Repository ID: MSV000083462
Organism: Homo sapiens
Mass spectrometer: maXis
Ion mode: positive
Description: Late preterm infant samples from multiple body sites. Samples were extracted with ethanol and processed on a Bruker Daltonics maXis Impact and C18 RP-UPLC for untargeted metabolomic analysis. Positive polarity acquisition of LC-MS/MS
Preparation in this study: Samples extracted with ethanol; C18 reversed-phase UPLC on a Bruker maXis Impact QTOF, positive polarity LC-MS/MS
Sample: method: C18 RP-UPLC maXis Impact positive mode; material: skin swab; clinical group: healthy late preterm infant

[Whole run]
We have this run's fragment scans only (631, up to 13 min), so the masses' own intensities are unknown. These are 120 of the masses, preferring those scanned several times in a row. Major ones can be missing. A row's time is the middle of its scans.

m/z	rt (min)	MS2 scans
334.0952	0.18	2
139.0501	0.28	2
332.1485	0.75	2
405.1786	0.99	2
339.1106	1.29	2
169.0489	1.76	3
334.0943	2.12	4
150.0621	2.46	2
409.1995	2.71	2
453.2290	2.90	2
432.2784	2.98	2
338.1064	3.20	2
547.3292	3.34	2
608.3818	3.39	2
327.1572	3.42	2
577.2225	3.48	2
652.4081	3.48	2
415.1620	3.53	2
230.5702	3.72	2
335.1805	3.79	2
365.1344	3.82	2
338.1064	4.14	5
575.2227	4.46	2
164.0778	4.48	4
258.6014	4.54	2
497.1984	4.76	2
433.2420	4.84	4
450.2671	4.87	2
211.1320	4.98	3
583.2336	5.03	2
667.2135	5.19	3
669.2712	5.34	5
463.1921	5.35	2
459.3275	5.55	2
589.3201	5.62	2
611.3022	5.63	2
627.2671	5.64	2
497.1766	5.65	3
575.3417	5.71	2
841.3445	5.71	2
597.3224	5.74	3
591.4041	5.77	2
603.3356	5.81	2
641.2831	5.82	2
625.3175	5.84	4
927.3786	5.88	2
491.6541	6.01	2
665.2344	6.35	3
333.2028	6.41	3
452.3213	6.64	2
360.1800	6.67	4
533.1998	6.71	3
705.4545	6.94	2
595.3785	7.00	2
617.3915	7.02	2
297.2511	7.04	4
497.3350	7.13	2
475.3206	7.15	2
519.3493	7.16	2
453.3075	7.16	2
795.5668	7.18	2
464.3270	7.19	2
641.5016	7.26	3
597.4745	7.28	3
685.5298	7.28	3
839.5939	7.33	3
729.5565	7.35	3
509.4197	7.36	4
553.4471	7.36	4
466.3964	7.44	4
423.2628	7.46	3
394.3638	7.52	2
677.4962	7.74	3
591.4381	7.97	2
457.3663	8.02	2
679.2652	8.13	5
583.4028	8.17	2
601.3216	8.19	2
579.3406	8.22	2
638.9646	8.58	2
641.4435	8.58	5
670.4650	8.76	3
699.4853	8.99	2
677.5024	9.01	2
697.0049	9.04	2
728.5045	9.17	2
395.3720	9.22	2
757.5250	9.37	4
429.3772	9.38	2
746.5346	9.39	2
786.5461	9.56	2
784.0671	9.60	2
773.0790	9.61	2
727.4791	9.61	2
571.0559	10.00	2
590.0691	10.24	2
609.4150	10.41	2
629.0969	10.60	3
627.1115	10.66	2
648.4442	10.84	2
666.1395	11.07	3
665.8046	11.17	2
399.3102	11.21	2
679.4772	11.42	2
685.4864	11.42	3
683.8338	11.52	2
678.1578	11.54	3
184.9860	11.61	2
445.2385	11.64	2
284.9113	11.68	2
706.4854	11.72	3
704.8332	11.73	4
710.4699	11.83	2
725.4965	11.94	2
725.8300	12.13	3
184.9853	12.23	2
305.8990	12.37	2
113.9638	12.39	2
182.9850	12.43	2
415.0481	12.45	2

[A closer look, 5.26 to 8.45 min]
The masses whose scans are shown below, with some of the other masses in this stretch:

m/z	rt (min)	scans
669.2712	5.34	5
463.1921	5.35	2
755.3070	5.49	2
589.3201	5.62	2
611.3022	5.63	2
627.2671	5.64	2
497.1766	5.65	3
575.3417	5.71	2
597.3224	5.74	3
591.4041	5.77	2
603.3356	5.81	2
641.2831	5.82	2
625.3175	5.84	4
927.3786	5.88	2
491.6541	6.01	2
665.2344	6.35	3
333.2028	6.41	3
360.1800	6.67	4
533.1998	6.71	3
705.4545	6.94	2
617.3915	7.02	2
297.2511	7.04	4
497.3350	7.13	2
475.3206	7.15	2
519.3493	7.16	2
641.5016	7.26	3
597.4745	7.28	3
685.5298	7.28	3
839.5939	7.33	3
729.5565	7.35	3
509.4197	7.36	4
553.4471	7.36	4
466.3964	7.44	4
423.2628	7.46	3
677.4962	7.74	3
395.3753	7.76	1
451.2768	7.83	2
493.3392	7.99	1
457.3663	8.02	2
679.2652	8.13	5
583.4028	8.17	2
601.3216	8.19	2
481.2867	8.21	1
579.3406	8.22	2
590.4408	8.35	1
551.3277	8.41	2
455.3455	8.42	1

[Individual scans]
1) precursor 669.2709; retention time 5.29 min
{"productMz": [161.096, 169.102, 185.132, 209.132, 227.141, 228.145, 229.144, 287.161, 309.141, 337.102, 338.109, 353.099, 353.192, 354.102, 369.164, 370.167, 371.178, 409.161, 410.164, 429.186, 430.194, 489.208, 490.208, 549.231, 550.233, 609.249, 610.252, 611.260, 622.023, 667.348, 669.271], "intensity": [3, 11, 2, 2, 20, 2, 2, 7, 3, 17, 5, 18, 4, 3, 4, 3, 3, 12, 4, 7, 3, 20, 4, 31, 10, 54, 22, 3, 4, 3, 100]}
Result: Tentative composition C30H46NaO15+.
Assigned peaks: 169.102 C13H13+ | 287.161 C16H24NaO3+ | 369.164 C20H26NaO5+ | 429.186 C22H30NaO7+ | 489.208 C24H34NaO9+ | 609.249 C28H42NaO13+ (loss of C2H4O2) | 669.271 precursor

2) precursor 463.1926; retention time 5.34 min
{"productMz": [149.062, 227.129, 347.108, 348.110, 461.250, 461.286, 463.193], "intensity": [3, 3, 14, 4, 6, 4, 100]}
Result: Tentative composition C22H32NaO9+. This scan alone may not settle the call.

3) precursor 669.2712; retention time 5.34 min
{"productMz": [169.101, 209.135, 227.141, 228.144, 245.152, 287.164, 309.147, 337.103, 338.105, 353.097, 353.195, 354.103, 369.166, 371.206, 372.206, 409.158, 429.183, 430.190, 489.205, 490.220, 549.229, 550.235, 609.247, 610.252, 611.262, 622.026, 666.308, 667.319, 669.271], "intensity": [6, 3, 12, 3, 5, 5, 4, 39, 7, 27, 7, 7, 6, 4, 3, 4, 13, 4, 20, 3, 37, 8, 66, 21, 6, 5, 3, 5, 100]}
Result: Tentative composition C30H46NaO15+. This scan alone may not settle the call.
Assigned peaks: 169.101 C13H13+ | 209.135 C16H17+ | 369.166 C20H26NaO5+ | 409.158 C13H29O14+ | 489.205 C24H34NaO9+ | 609.247 C28H42NaO13+ (loss of C2H4O2) | 611.262 C28H44NaO13+ (loss of C2H2O2) | 669.271 precursor

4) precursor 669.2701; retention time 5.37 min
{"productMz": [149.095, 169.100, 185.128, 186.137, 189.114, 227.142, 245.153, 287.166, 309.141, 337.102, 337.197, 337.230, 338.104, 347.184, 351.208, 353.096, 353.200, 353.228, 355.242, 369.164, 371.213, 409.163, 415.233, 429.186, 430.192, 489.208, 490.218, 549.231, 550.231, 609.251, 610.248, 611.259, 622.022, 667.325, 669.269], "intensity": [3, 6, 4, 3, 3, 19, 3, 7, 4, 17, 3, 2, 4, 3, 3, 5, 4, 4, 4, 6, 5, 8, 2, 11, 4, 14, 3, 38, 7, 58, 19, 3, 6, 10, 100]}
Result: Tentative composition C30H46NaO15+.
Assigned peaks: 189.114 C9H17O4+ | 287.166 C18H23O3+ | 353.200 C19H29O6+ | 369.164 C20H26NaO5+ | 429.186 C22H30NaO7+ | 489.208 C24H34NaO9+ | 609.251 C28H42NaO13+ (loss of C2H4O2) | 669.269 precursor

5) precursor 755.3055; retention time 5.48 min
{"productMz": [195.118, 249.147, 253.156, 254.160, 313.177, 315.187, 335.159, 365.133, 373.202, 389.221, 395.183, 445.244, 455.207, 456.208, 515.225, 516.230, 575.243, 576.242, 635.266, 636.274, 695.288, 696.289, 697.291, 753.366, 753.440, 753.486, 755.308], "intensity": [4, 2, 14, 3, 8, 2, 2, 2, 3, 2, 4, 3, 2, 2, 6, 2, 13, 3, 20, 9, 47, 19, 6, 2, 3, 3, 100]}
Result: Tentative composition C34H52NaO17+.
Assigned peaks: 195.118 C15H15+ | 335.159 C20H24NaO3+ | 515.225 C26H36NaO9+ | 575.243 C28H40NaO11+ | 695.288 C32H48NaO15+ (loss of C2H4O2) | 755.308 precursor

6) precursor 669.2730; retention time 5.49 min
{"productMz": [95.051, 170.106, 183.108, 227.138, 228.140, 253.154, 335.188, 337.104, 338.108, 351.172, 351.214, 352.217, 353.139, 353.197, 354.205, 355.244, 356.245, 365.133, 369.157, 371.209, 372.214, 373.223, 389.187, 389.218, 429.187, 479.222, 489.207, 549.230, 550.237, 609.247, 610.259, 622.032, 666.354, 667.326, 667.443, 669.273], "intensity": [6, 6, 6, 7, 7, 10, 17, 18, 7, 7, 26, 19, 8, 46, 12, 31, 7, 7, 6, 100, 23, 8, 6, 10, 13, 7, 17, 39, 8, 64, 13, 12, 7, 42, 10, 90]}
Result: C30H46NaO15+; most likely C30H46O15 as [M+Na]+. No structure assigned.
Assigned peaks: 95.051 C6H7O+ | 253.154 C16H22NaO+ | 335.188 C19H27O5+ | 369.157 C18H25O8+ | 429.187 C22H30NaO7+ | 479.222 C23H36NaO9+ | 489.207 C24H34NaO9+ | 609.247 C28H42NaO13+ (loss of C2H4O2) | 669.273 precursor

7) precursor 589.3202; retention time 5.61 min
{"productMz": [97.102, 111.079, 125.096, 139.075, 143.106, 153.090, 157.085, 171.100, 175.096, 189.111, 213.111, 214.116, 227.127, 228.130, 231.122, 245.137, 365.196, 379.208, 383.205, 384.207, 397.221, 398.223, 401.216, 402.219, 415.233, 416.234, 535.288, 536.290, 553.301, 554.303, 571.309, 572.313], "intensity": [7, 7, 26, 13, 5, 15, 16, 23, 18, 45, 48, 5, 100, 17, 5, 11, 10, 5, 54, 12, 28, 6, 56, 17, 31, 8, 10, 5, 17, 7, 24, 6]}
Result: Tentative composition C29H49O12+.
Assigned peaks: 97.102 C7H13+ | 125.096 C8H13O+ | 139.075 C8H11O2+ | 143.106 C8H15O2+ | 153.090 C9H13O2+ | 157.085 C8H13O3+ | 171.100 C9H15O3+ | 175.096 C8H15O4+ | 189.111 C9H17O4+ | 213.111 C11H17O4+ | 227.127 C12H19O4+ | 231.122 C11H19O5+ | 245.137 C12H21O5+ | 365.196 C20H29O6+ | 379.208 C21H31O6+ | 383.205 C20H31O7+ | 397.221 C21H33O7+ | 401.216 C20H33O8+ | 415.233 C21H35O8+ | 535.288 C29H43O9+ (loss of 3 H2O) | 553.301 C29H45O10+ (loss of 2 H2O) | 571.309 C29H47O11+ (loss of H2O)

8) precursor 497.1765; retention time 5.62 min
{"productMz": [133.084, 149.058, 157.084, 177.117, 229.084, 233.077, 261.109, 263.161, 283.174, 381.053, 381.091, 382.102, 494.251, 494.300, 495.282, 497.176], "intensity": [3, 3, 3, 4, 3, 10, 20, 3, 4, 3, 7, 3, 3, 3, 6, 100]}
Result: C25H30NaO9+; most likely C25H30O9 as [M+Na]+. No structure assigned. Likely class: Benzene and substituted derivatives. This scan alone may not settle the call.
Assigned peaks: 149.058 C7H10NaO2+ | 157.084 C6H14NaO3+ | 233.077 C11H14NaO4+ | 261.109 C13H18NaO4+ | 263.161 C14H24NaO3+ | 381.091 C19H18NaO7+ | 497.176 precursor

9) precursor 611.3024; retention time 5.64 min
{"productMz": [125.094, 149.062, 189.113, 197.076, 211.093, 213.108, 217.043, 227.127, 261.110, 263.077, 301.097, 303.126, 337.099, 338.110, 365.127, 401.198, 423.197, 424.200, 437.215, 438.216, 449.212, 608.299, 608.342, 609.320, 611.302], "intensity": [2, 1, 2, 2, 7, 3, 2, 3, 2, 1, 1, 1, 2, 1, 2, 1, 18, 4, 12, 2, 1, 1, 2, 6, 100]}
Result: Tentative composition C29H48NaO12+.
Assigned peaks: 125.094 C6H14NaO+ | 149.062 C9H9O2+ | 189.113 C9H17O4+ | 211.093 C9H16NaO4+ | 213.108 C9H18NaO4+ | 423.197 C20H32NaO8+ | 449.212 C22H34NaO8+ | 611.302 precursor

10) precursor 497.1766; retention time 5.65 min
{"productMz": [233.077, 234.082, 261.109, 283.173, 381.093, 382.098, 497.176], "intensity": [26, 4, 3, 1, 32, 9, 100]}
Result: C25H30NaO9+; most likely C25H30O9 as [M+Na]+. No structure assigned. Likely class: Benzene and substituted derivatives.
Assigned peaks: 233.077 C11H14NaO4+ | 261.109 C13H18NaO4+ | 381.093 C19H18NaO7+ | 497.176 precursor

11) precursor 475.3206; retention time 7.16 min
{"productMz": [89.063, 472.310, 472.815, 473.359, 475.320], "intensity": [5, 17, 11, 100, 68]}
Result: Tentative composition C27H43N2O5+. The call may need more than this one scan. Much of the strong signal is not assigned to this ion.

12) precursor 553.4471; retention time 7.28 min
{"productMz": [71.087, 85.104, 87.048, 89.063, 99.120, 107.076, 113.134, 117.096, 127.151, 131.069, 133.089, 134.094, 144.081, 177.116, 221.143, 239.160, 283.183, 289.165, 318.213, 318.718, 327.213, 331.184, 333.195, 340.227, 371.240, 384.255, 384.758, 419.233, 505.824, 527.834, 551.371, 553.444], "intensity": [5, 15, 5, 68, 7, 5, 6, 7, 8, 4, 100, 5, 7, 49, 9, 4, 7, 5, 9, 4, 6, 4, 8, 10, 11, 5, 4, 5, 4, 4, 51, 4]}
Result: Tentative composition C28H61N2O8+. Another ion of the same compound would help confirm this.
Assigned peaks: 71.087 C5H11+ | 113.134 C8H17+ | 131.069 C6H11O3+ | 144.081 C10H10N+ | 239.160 C9H23N2O5+ | 289.165 C14H25O6+ | 327.213 C13H31N2O7+ | 371.240 C15H35N2O8+ | 553.444 precursor

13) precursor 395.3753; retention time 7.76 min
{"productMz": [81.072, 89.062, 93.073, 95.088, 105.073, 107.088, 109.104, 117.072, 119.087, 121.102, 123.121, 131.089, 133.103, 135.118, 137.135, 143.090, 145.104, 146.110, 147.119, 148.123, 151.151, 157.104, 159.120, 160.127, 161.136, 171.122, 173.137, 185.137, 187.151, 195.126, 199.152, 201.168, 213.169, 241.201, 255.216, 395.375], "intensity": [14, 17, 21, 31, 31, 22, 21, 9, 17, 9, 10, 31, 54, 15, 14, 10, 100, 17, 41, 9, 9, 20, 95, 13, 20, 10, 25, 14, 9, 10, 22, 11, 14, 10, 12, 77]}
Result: Fragments with one fitting formula: 135.118 C10H15+, 121.102 C9H13+, 81.072 C6H9+. No formula scored well. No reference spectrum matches.

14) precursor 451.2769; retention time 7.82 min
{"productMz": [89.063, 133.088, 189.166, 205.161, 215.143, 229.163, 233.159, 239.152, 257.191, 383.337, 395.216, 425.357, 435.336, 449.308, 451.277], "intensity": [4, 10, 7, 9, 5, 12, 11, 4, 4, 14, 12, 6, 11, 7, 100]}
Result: Tentative composition C27H40NaO4+. Another ion of the same compound would help confirm this.

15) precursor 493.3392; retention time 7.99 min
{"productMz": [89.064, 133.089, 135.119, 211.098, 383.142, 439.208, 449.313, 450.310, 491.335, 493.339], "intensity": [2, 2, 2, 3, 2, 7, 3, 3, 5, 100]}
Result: Tentative composition C29H46N2NaO3+. Another ion of the same compound would help confirm this.

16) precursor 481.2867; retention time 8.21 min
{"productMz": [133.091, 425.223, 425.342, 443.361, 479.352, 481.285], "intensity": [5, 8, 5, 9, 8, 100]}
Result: Tentative composition C32H37N2O2+. This scan alone may not settle the call.

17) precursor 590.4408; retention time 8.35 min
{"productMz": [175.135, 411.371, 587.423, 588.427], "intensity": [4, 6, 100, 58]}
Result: Formula candidates: C35H60NO6+ 0.27. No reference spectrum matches.

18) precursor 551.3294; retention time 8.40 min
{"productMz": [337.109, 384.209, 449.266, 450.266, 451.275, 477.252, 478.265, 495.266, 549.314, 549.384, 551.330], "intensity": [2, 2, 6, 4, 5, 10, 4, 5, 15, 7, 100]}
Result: C33H44FN2O4+; most likely C33H43FN2O4 as [M+H]+. No structure assigned. This scan alone may not settle the call.
Assigned peaks: 449.266 C29H37O4+ | 450.266 C28H36NO4+ | 477.252 C29H34FN2O3+ (loss of C4H10O) | 495.266 C29H36FN2O4+ (loss of C4H8) | 551.330 precursor
Chance of each structure for C33H43FN2O4 [M+H]+: Cc1nc2c(cc(C3CCC(C)(C)CC3)n2C)c(-c2cc(F)c3c(c2C)CCCO3)c1C(OC(C)(C)C)C(=O)O 0.27 | none of these 0.73

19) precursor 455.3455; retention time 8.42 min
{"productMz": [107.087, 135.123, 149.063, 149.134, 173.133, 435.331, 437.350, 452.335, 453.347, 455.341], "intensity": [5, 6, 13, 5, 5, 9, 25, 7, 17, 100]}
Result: Fragments with one fitting formula: 149.134 C11H17+, 107.087 C8H11+. No formula scored well. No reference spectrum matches.

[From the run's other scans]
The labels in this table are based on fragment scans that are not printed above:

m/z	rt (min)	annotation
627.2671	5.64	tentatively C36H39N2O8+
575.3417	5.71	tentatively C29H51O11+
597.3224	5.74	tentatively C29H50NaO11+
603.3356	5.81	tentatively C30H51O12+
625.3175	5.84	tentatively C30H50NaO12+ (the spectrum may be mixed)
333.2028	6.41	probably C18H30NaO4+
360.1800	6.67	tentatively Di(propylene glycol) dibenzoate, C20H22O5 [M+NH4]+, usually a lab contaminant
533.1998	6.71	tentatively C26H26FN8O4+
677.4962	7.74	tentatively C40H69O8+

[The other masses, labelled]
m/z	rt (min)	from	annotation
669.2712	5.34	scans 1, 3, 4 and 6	probably C30H46O15 [M+Na]+
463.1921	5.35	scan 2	tentatively C22H32NaO9+
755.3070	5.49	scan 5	tentatively C34H52NaO17+
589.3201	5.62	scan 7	tentatively C29H49O12+
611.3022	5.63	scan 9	tentatively C29H48NaO12+
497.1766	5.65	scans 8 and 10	probably C25H30O9 [M+Na]+
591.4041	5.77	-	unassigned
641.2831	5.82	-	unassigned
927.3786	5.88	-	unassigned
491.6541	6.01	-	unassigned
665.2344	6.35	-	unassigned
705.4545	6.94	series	likely an ethoxylated polymer, in a series with steps of C2H4O
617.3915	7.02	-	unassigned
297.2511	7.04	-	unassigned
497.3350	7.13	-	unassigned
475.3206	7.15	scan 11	tentatively C27H43N2O5+ (the spectrum may be mixed)
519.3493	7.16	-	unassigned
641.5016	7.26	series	likely an ethoxylated polymer, in a series with steps of C2H4O
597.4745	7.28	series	likely an ethoxylated polymer, in a series with steps of C2H4O
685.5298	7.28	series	likely an ethoxylated polymer, in a series with steps of C2H4O
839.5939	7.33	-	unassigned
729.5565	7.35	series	likely an ethoxylated polymer, in a series with steps of C2H4O
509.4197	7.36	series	likely an ethoxylated polymer, in a series with steps of C2H4O
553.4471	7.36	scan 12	tentatively C28H61N2O8+
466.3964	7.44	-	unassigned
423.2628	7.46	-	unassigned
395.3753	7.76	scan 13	unassigned
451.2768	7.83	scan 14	tentatively C27H40NaO4+
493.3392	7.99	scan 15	tentatively C29H46N2NaO3+
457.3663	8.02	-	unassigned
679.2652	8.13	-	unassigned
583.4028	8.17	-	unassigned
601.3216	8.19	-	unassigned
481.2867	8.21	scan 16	tentatively C32H37N2O2+
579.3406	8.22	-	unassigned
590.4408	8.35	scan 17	unassigned
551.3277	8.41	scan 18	probably C33H43FN2O4 [M+H]+
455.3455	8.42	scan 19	unassigned